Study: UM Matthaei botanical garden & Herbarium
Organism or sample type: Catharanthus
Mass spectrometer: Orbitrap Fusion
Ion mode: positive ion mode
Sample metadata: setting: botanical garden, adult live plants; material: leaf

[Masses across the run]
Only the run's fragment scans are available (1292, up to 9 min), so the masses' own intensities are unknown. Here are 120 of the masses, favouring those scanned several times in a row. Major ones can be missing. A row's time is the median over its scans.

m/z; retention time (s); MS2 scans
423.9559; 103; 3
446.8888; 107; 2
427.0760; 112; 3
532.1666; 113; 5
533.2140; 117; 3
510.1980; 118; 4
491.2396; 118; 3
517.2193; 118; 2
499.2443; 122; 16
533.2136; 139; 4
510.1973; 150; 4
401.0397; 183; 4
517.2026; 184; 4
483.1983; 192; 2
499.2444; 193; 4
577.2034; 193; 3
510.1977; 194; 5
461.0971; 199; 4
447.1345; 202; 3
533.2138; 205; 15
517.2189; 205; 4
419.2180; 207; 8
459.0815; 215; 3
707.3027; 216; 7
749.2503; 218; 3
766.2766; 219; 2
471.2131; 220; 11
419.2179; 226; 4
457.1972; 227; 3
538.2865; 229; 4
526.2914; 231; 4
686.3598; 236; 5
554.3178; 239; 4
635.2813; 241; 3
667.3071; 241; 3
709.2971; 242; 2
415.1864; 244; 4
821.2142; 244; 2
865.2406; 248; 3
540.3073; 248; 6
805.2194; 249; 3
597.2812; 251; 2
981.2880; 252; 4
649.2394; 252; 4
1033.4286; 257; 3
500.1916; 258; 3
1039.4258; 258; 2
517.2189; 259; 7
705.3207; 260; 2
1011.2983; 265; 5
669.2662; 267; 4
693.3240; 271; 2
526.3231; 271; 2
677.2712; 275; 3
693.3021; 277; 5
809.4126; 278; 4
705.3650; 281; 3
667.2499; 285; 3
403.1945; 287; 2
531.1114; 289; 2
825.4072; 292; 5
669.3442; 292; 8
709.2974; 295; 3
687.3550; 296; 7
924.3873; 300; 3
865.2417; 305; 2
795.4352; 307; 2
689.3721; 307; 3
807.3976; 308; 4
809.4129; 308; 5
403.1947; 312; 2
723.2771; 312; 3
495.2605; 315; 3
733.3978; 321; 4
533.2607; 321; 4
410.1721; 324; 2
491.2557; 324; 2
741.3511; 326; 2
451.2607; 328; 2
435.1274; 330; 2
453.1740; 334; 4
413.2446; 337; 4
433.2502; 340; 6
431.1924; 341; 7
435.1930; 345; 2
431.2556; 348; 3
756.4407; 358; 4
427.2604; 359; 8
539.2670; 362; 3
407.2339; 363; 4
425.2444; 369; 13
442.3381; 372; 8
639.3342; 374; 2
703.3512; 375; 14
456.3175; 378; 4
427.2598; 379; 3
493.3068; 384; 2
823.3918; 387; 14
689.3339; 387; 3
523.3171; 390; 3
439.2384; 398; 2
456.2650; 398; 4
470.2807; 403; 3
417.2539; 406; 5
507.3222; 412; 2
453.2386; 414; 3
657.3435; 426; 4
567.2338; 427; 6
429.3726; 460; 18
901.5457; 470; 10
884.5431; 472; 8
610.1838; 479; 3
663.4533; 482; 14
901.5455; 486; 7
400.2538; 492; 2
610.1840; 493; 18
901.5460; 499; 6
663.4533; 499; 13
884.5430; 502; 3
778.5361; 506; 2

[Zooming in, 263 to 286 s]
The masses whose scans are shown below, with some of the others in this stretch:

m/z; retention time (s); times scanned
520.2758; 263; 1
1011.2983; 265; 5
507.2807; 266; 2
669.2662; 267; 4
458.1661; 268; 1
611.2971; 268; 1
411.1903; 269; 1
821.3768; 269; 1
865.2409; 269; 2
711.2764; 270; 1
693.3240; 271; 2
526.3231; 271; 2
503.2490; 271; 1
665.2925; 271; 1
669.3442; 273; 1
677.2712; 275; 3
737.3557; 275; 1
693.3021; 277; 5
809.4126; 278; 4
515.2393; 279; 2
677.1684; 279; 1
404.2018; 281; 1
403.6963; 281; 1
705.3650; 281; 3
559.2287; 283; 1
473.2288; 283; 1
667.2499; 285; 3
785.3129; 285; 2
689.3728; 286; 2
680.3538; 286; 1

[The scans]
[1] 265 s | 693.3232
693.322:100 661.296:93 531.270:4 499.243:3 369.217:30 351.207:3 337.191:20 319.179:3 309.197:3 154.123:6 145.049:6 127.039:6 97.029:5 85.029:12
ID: Mass differences fit CH4O to 661.296, C12H20O10 to 369.217. Fragments with one fitting formula: 154.123 C9H16NO+, 97.029 C5H5O2+, 85.029 C4H5O2+. Tentative formulas, best first: C34H49N2O13+, score 0.10. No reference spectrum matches.

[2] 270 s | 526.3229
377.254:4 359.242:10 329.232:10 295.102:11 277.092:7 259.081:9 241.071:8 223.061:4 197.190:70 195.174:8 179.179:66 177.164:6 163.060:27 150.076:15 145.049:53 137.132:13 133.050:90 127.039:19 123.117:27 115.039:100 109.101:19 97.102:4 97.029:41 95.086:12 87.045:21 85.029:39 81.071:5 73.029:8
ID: Tentatively CC(O)CCC1C(C)CC(OC2OC(COC3OCC(O)(CO)C3O)C(O)C(O)C2O)CC1(C)C or a related isomer (C24H44O11, [M+NH4]+). Confidence 0.51.
Fragment ions:
- m/z 359.242 C19H35O6+
- m/z 329.232 C18H33O5+
- m/z 295.102 C11H19O9+
- m/z 277.092 C11H17O8+
- m/z 259.081 C11H15O7+
- m/z 241.071 C11H13O6+
- m/z 223.061 C11H11O5+
- m/z 197.190 C13H25O+
- m/z 195.174 C13H23O+
- m/z 179.179 C13H23+
- m/z 177.164 C13H21+
- m/z 163.060 C6H11O5+
- m/z 150.076 C5H12NO4+
- m/z 145.049 C6H9O4+
- m/z 137.132 C10H17+
- m/z 133.050 C5H9O4+
- m/z 127.039 C6H7O3+
- m/z 123.117 C9H15+
- m/z 115.039 C5H7O3+
- m/z 109.101 C8H13+
- m/z 97.102 C7H13+
- m/z 97.029 C5H5O2+
- m/z 95.086 C7H11+
- m/z 87.045 C4H7O2+
- m/z 85.029 C4H5O2+
- m/z 81.071 C6H9+
- m/z 73.029 C3H5O2+

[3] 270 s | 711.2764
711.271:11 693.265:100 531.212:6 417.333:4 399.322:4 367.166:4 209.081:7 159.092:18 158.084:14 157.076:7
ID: Best ion formula, uncertain: C36H43N2O13+. This ion alone may not settle the call. Confidence 0.78.
Fragment ions:
- m/z 711.271 C36H43N2O13+ precursor
- m/z 693.265 C36H41N2O12+ (H2O lost)
- m/z 531.212 C30H31N2O7+
- m/z 209.081 C11H13O4+
- m/z 159.092 C10H11N2+
- m/z 158.084 C10H10N2+•
- m/z 157.076 C10H9N2+

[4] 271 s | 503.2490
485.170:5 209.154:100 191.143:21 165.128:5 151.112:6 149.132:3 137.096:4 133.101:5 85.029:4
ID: Tentatively CC1=C(C=CC(C)OC2OC(COC3OCC(O)C(O)C3O)C(O)C(O)C2O)C(C)(C)CC(=O)C1 or a related isomer (C24H38O11, [M+H]+). Confidence 0.50. Likely class: Fatty Acyls.
Fragment ions:
- m/z 209.154 C13H21O2+
- m/z 191.143 C13H19O+
- m/z 165.128 C11H17O+
- m/z 151.112 C10H15O+
- m/z 133.101 C10H13+
Ranked candidates for C24H38O11 [M+H]+:
- CC1=C(C=CC(C)OC2OC(COC3OCC(O)C(O)C3O)C(O)C(O)C2O)C(C)(C)CC(=O)C1, p=25%
- CC1=CC(=O)CC(C)(C)C1C=CC(C)OC1OC(COC2OC(CO)C(O)C2O)C(O)C(O)C1O, p=7%
- CC1=C(C=CC(C)OC2OC(CO)C(O)C(O)C2OC2OCC(O)(CO)C2O)C(C)(C)CC(=O)C1, p=5%
- 3-Oxo-alpha-ionol 9-[apiosyl-(1->6)-glucoside], CC1=CC(=O)CC(C)(C)C1C=CC(C)OC1OC(COC2OCC(O)(CO)C2O)C(O)C(O)C1O, p=3%
- none of these, p=60%

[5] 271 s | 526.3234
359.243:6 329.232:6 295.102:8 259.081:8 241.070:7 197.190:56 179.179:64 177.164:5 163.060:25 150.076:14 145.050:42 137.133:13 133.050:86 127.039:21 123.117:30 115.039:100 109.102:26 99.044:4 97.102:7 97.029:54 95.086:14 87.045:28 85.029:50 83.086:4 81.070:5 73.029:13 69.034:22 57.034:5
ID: Tentatively CC(O)CCC1C(C)CC(OC2OC(COC3OCC(O)(CO)C3O)C(O)C(O)C2O)CC1(C)C or a related isomer (C24H44O11, [M+NH4]+). Confidence 0.51.
Fragment ions:
- m/z 359.243 C19H35O6+
- m/z 329.232 C18H33O5+
- m/z 295.102 C11H19O9+
- m/z 259.081 C11H15O7+
- m/z 241.070 C11H13O6+
- m/z 197.190 C13H25O+
- m/z 179.179 C13H23+
- m/z 177.164 C13H21+
- m/z 163.060 C6H11O5+
- m/z 150.076 C5H12NO4+
- m/z 145.050 C6H9O4+
- m/z 137.133 C10H17+
- m/z 133.050 C5H9O4+
- m/z 127.039 C6H7O3+
- m/z 123.117 C9H15+
- m/z 115.039 C5H7O3+
- m/z 109.102 C8H13+
- m/z 97.102 C7H13+
- m/z 97.029 C5H5O2+
- m/z 95.086 C7H11+
- m/z 87.045 C4H7O2+
- m/z 85.029 C4H5O2+
- m/z 81.070 C6H9+
- m/z 73.029 C3H5O2+
- m/z 69.034 C4H5O+
- m/z 57.034 C3H5O+

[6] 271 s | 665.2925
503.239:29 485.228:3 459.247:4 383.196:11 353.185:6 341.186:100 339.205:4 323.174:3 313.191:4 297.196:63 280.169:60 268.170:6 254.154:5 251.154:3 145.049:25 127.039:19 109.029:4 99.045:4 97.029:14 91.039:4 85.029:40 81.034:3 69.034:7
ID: Mass differences fit C6H10O5 to 503.239, C12H20O10 to 341.186. Fragments with one fitting formula: 127.039 C6H7O3+, 97.029 C5H5O2+, 85.029 C4H5O2+, 69.034 C4H5O+. Tentative formulas, best first: C32H45N2O13+, score 0.10. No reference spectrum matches.

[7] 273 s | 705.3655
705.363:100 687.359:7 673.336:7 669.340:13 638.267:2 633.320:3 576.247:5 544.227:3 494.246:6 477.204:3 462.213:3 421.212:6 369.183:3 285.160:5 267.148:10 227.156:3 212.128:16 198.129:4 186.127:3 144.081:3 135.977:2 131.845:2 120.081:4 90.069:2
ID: Fragments with one fitting formula: 144.081 C10H10N+, 120.081 C8H10N+. Often a marker: 120.081 (phenylalanine immonium); isomers are possible. No formula scored well. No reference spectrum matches.

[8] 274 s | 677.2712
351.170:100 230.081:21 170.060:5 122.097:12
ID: Fragments with one fitting formula: 122.097 C8H12N+. Tentative formulas, best first: C36H41N2O11+, score 0.10. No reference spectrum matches.

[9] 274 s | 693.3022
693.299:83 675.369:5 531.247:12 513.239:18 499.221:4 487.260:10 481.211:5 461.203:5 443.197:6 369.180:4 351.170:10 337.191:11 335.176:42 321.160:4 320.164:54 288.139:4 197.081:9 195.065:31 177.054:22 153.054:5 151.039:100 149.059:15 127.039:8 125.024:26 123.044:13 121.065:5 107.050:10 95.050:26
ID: Mass differences fit C6H10O5 to 531.247, C6H12O6 to 513.239. Fragments with one fitting formula: 127.039 C6H7O3+, 125.024 C6H5O3+, 123.044 C7H7O2+, 107.050 C7H7O+, 95.050 C6H7O+. Tentative formulas, best first: C37H45N2O11+, score 0.09. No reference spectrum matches.

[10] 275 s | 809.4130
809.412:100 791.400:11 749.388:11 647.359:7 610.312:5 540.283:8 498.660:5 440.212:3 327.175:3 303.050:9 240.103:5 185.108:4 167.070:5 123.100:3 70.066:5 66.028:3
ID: Best ion formula, uncertain: C46H57N4O9+. Confidence 0.72.
Fragment ions:
- m/z 809.412 C46H57N4O9+ precursor
- m/z 791.400 C46H55N4O8+ (H2O lost)
- m/z 749.388 C44H53N4O7+ (C2H4O2 lost)
- m/z 610.312 C33H44N3O8+
- m/z 540.283 C30H40N2O7+•
- m/z 440.212 C31H26N3+
- m/z 185.108 C12H13N2+
- m/z 167.070 C9H11O3+
- m/z 70.066 C4H8N+
Ranked candidates for C46H56N4O9 [M+H]+:
- CCC1(O)CN2CCC34C(=Nc5ccccc53)C(C(=O)OC)(c3cc5c(cc3OC)N(C)C3C(O)(C(=O)OC)C(OC(C)=O)C6(CC)C=CCN7CCC53C76)CC(C2)C14, p=16%
- CCC1(O)CC2CN(CCc3c([nH]c4ccccc34)C(C(=O)OC)(c3cc4c(cc3OC)N(C=O)C3C(O)(C(C)=O)C(OC(C)=O)C5(CC)C=CCN6CCC43C65)C2)C1, p=6%
- CCC1(O)CC2CN(CCc3c([nH]c4ccccc34)C(C(C)=O)(c3cc4c(cc3OC)N(C=O)C3C(O)(C(=O)OC)C(OC(C)=O)C5(CC)C=CCN6CCC43C65)C2)C1, p=6%
- CCC12C=CCN3CCC4(c5cc(C6(C(=O)OC)CC7CN(CCc8c6[nH]c6ccccc86)CC(C)(O)C7)c(OC)cc5N(C=O)C4C(C)(C(=O)OC)C1OC(C)=O)C32, p=5%
- CCC1=CC2CC(C(=O)OC)(c3cc4c(cc3OC)N(C)C3C(O)(C(=O)OC)C(OC(C)=O)C5(CC)C=CCN6CCC43C65)c3[nH]c4ccccc4c3CC[N+]([O-])(C1)C2 (in silico), p=3%
- none of these, p=64%

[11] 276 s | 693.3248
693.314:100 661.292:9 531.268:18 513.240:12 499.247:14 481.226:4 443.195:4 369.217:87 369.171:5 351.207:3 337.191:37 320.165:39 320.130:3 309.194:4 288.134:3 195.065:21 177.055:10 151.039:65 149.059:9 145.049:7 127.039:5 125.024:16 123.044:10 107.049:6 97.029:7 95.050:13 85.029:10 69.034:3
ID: Mass differences fit C12H20O10 to 369.217. Fragments with one fitting formula: 127.039 C6H7O3+, 125.024 C6H5O3+, 123.044 C7H7O2+, 107.049 C7H7O+, 97.029 C5H5O2+, 95.050 C6H7O+, 85.029 C4H5O2+. No formula scored well. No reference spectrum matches.

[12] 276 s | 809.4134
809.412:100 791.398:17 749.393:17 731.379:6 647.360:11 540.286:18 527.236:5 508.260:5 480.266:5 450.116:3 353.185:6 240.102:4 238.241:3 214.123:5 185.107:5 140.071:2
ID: Likely formula C46H56N4O9 ([M+H]+, ion C46H57N4O9+). Confidence 0.95.
Fragment ions:
- m/z 809.412 C46H57N4O9+ precursor
- m/z 749.393 C44H53N4O7+ (C2H4O2 lost)
- m/z 731.379 C44H51N4O6+ (C2H6O3 lost)
- m/z 647.360 C40H47N4O4+
- m/z 540.286 C33H38N3O4+
- m/z 508.260 C32H34N3O3+
- m/z 450.116 C22H18N4O7+•
- m/z 353.185 C21H25N2O3+
- m/z 240.102 C15H14NO2+
- m/z 214.123 C14H16NO+
- m/z 185.107 C12H13N2+
- m/z 140.071 C7H10NO2+
Ranked candidates for C46H56N4O9 [M+H]+:
- CCC1(O)CN2CCc3c([nH]c4ccccc34)C1C(C=C(C(=O)OC)c1cc3c(cc1OC)N(C)C1C(O)(C(=O)OC)C(OC(C)=O)C4(CC)C=CCN5CCC31C54)C2, p=11%
- Leurosine, CCC12CN3CCc4c([nH]c5ccccc45)C(C(=O)OC)(c4cc5c(cc4OC)N(C)C4C(O)(C(=O)OC)C(OC(C)=O)C6(CC)C=CCN7CCC54C76)CC(C3)C1O2, p=5%
- CCC1(O)CN2CCC34C(=Nc5ccccc53)C(C(=O)OC)(c3cc5c(cc3OC)N(C)C3C(O)(C(=O)OC)C(OC(C)=O)C6(CC)C=CCN7CCC53C76)CC(C2)C14, p=4%
- none of these, p=80%

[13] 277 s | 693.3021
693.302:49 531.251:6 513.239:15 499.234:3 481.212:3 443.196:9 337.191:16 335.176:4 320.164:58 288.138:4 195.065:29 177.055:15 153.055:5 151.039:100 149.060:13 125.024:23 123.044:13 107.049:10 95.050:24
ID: Mass differences fit C6H12O6 to 513.239. Fragments with one fitting formula: 125.024 C6H5O3+, 123.044 C7H7O2+, 107.049 C7H7O+, 95.050 C6H7O+. Tentative formulas, best first: C37H45N2O11+, score 0.27. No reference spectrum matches.

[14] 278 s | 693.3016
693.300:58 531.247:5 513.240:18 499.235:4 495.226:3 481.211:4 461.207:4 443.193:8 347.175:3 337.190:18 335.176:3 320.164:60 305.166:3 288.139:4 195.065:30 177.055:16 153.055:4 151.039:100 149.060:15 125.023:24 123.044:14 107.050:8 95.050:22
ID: Mass differences fit C6H12O6 to 513.240. Fragments with one fitting formula: 125.023 C6H5O3+, 123.044 C7H7O2+, 107.050 C7H7O+, 95.050 C6H7O+. No formula scored well. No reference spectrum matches.

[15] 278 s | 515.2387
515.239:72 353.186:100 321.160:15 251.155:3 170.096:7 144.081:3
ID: Likely formula C27H34N2O8 ([M+H]+, ion C27H35N2O8+). Confidence 0.91.
Fragment ions:
- m/z 515.239 C27H35N2O8+ precursor
- m/z 353.186 C21H25N2O3+
- m/z 321.160 C20H21N2O2+
- m/z 170.096 C12H12N+
Ranked candidates for C27H34N2O8 [M+H]+:
- COC(=O)C1=COC(C)C2CN3CCc4c(n(C5OC(CO)C(O)C(O)C5O)c5ccccc45)C3CC12 (in silico), p=12%
- C=CC1CN2CCc3c([nH]c4ccccc34)C2CC1C(=COC1OC(CO)C(O)C(O)C1O)C(=O)OC (in silico), p=4%
- none of these, p=84%

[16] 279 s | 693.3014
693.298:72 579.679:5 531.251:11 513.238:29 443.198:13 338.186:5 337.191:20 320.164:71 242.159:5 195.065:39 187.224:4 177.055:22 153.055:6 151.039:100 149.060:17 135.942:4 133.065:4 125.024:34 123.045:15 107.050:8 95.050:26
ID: Mass differences fit C6H10O5 to 531.251, C6H12O6 to 513.238. Fragments with one fitting formula: 153.055 C8H9O3+, 125.024 C6H5O3+, 123.045 C7H7O2+, 107.050 C7H7O+, 95.050 C6H7O+. No formula scored well. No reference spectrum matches.

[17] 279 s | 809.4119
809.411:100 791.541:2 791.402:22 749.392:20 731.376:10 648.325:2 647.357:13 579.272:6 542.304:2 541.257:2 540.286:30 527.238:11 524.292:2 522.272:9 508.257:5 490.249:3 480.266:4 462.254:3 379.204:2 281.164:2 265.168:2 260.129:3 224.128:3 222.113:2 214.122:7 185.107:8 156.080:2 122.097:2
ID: Likely formula C46H56N4O9 ([M+H]+, ion C46H57N4O9+). Confidence 0.96.
Fragment ions:
- m/z 809.411 C46H57N4O9+ precursor
- m/z 791.402 C46H55N4O8+ (H2O lost)
- m/z 749.392 C44H53N4O7+ (C2H4O2 lost)
- m/z 731.376 C41H53N3O9+•
- m/z 648.325 C43H42N3O3+
- m/z 540.286 C33H38N3O4+
- m/z 527.238 C28H35N2O8+
- m/z 524.292 C33H38N3O3+
- m/z 522.272 C27H40NO9+
- m/z 490.249 C32H32N3O2+
- m/z 480.266 C31H34N3O2+
- m/z 462.254 C31H32N3O+
- m/z 281.164 C18H21N2O+
- m/z 260.129 C15H18NO3+
- m/z 224.128 C12H18NO3+
- m/z 222.113 C12H16NO3+
- m/z 214.122 C14H16NO+
- m/z 185.107 C12H13N2+
- m/z 156.080 C11H10N+
- m/z 122.097 C8H12N+
Ranked candidates for C46H56N4O9 [M+H]+:
- CCC1(O)CN2CCc3c([nH]c4ccccc34)C1C(C=C(C(=O)OC)c1cc3c(cc1OC)N(C)C1C(O)(C(=O)OC)C(OC(C)=O)C4(CC)C=CCN5CCC31C54)C2, p=11%
- Leurosine, CCC12CN3CCc4c([nH]c5ccccc45)C(C(=O)OC)(c4cc5c(cc4OC)N(C)C4C(O)(C(=O)OC)C(OC(C)=O)C6(CC)C=CCN7CCC54C76)CC(C3)C1O2, p=5%
- CCC1(O)CN2CCC34C(=Nc5ccccc53)C(C(=O)OC)(c3cc5c(cc3OC)N(C)C3C(O)(C(=O)OC)C(OC(C)=O)C6(CC)C=CCN7CCC53C76)CC(C2)C14, p=4%
- none of these, p=80%

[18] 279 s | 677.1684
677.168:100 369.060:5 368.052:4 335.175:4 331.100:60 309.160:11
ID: Tentatively Monoxerutin, CC1OC(OCC2OC(Oc3c(-c4ccc(O)c(O)c4)oc4cc(OCCO)cc(O)c4c3=O)C(O)C(O)C2O)C(O)C(O)C1O or a related isomer (C29H34O17, [M+Na]+). Confidence 0.52. Likely class: Flavonoids.
Fragment ions:
- m/z 677.168 C29H34NaO17+ precursor
- m/z 331.100 C12H20NaO9+
Ranked candidates for C29H34O17 [M+Na]+:
- Monoxerutin, CC1OC(OCC2OC(Oc3c(-c4ccc(O)c(O)c4)oc4cc(OCCO)cc(O)c4c3=O)C(O)C(O)C2O)C(O)C(O)C1O, p=37%
- CC1OC(OCC2OC(Oc3c(-c4ccc(OCCO)c(O)c4)oc4cc(O)cc(O)c4c3=O)C(O)C(O)C2O)C(O)C(O)C1O, p=10%
- CC1OC(OCC2OC(Oc3c(-c4ccc(O)c(OCCO)c4)oc4cc(O)cc(O)c4c3=O)C(O)C(O)C2O)C(O)C(O)C1O, p=8%
- COc1cc(-c2oc3cc(O)cc(O)c3c(=O)c2OC2OC(COC3OC(C)C(O)C(O)C3O)C(O)C(O)C2O)cc(OC)c1O, p=7%
- none of these, p=38%

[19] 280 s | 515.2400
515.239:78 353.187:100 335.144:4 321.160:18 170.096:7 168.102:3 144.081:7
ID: Likely formula C27H34N2O8 ([M+H]+, ion C27H35N2O8+). Confidence 0.92.
Fragment ions:
- m/z 515.239 C27H35N2O8+ precursor
- m/z 353.187 C21H25N2O3+
- m/z 321.160 C20H21N2O2+
- m/z 170.096 C12H12N+
- m/z 144.081 C10H10N+
Ranked candidates for C27H34N2O8 [M+H]+:
- COC(=O)C1=COC(C)C2CN3CCc4c(n(C5OC(CO)C(O)C(O)C5O)c5ccccc45)C3CC12 (in silico), p=12%
- C=CC1CN2CCc3c([nH]c4ccccc34)C2CC1C(=COC1OC(CO)C(O)C(O)C1O)C(=O)OC (in silico), p=4%
- none of these, p=84%

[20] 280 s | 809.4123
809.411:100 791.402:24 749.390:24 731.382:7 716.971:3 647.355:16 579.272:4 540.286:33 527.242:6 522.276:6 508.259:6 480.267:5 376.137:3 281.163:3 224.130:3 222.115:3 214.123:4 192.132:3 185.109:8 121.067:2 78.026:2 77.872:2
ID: Likely formula C46H56N4O9 ([M+H]+, ion C46H57N4O9+). Confidence 0.97.
Fragment ions:
- m/z 809.411 C46H57N4O9+ precursor
- m/z 791.402 C46H55N4O8+ (H2O lost)
- m/z 749.390 C44H53N4O7+ (C2H4O2 lost)
- m/z 731.382 C44H51N4O6+ (C2H6O3 lost)
- m/z 647.355 C37H49N3O7+•
- m/z 540.286 C33H38N3O4+
- m/z 522.276 C33H36N3O3+
- m/z 508.259 C32H34N3O3+
- m/z 376.137 C14H22N3O9+
- m/z 222.115 C15H14N2+•
- m/z 214.123 C14H16NO+
Ranked candidates for C46H56N4O9 [M+H]+:
- CCC1(O)CN2CCc3c([nH]c4ccccc34)C1C(C=C(C(=O)OC)c1cc3c(cc1OC)N(C)C1C(O)(C(=O)OC)C(OC(C)=O)C4(CC)C=CCN5CCC31C54)C2, p=11%
- Leurosine, CCC12CN3CCc4c([nH]c5ccccc45)C(C(=O)OC)(c4cc5c(cc4OC)N(C)C4C(O)(C(=O)OC)C(OC(C)=O)C6(CC)C=CCN7CCC54C76)CC(C3)C1O2, p=5%
- CCC1(O)CN2CCC34C(=Nc5ccccc53)C(C(=O)OC)(c3cc5c(cc3OC)N(C)C3C(O)(C(=O)OC)C(OC(C)=O)C6(CC)C=CCN7CCC53C76)CC(C2)C14, p=4%
- none of these, p=80%

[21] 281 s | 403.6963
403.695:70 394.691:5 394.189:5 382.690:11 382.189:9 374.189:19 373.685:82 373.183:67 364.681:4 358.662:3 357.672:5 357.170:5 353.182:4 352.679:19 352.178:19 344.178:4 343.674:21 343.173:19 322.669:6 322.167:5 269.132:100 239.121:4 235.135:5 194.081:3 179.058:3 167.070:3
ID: Mass differences fit CH2O to 373.685, C2H4O2 to 343.674. No formula scored well. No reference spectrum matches.

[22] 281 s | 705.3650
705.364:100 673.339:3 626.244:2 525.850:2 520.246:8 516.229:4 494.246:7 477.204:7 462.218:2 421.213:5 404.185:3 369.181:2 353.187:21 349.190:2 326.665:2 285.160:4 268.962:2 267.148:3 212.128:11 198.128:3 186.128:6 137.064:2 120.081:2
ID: Best ion formula, uncertain: C42H49N4O6+. Confidence 0.61.
Fragment ions:
- m/z 705.364 C42H49N4O6+ precursor
- m/z 673.339 C41H45N4O5+ (CH4O lost)
- m/z 516.229 C33H30N3O3+
- m/z 477.204 C27H29N2O6+
- m/z 462.218 C30H28N3O2+
- m/z 421.213 C25H29N2O4+
- m/z 404.185 C25H26NO4+
- m/z 369.181 C21H25N2O4+
- m/z 353.187 C21H25N2O3+
- m/z 349.190 C22H25N2O2+
- m/z 285.160 C17H21N2O2+
- m/z 267.148 C17H19N2O+
- m/z 212.128 C11H18NO3+
- m/z 198.128 C14H16N+
- m/z 186.128 C13H16N+
- m/z 120.081 C8H10N+

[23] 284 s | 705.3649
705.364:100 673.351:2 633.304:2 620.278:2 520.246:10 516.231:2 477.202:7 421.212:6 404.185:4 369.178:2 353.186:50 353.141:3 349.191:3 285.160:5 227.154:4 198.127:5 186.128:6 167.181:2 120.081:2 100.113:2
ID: Best ion formula, uncertain: C42H49N4O6+. Confidence 0.61.
Fragment ions:
- m/z 705.364 C42H49N4O6+ precursor
- m/z 620.278 C37H38N3O6+ (C5H11N lost)
- m/z 516.231 C33H30N3O3+
- m/z 477.202 C27H29N2O6+
- m/z 421.212 C25H29N2O4+
- m/z 404.185 C25H26NO4+
- m/z 369.178 C16H25N4O6+
- m/z 353.186 C21H25N2O3+
- m/z 353.141 C22H17N4O+
- m/z 349.191 C22H25N2O2+
- m/z 285.160 C17H21N2O2+
- m/z 227.154 C15H19N2+
- m/z 198.127 C14H16N+
- m/z 186.128 C13H16N+
- m/z 120.081 C8H10N+
- m/z 100.113 C6H14N+

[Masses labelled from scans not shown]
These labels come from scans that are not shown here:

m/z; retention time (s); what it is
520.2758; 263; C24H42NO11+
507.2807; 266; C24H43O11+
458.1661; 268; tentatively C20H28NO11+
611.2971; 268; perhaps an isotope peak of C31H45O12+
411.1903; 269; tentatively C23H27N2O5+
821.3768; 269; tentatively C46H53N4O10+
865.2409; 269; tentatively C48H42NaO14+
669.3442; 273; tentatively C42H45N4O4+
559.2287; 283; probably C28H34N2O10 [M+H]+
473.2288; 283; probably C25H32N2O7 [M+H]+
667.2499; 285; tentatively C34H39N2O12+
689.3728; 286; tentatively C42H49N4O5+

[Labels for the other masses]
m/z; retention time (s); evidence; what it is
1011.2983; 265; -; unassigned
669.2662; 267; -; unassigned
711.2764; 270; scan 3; tentatively C36H43N2O13+
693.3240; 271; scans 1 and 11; unassigned
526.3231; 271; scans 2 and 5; tentatively CC(O)CCC1C(C)CC(OC2OC(COC3OCC(O)(CO)C3O)C(O)C(O)C2O)CC1(C)C or an isomer, C24H44O11 [M+NH4]+
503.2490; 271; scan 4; tentatively CC1=C(C=CC(C)OC2OC(COC3OCC(O)C(O)C3O)C(O)C(O)C2O)C(C)(C)CC(=O)C1 or an isomer, C24H38O11 [M+H]+
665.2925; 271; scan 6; unassigned
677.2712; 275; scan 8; unassigned
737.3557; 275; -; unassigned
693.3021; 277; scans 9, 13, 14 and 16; unassigned
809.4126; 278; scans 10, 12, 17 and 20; probably C46H56N4O9 [M+H]+
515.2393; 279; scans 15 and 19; probably C27H34N2O8 [M+H]+
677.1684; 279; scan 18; tentatively Monoxerutin or an isomer, C29H34O17 [M+Na]+
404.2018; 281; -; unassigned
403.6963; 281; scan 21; unassigned
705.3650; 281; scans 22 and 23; tentatively C42H49N4O6+
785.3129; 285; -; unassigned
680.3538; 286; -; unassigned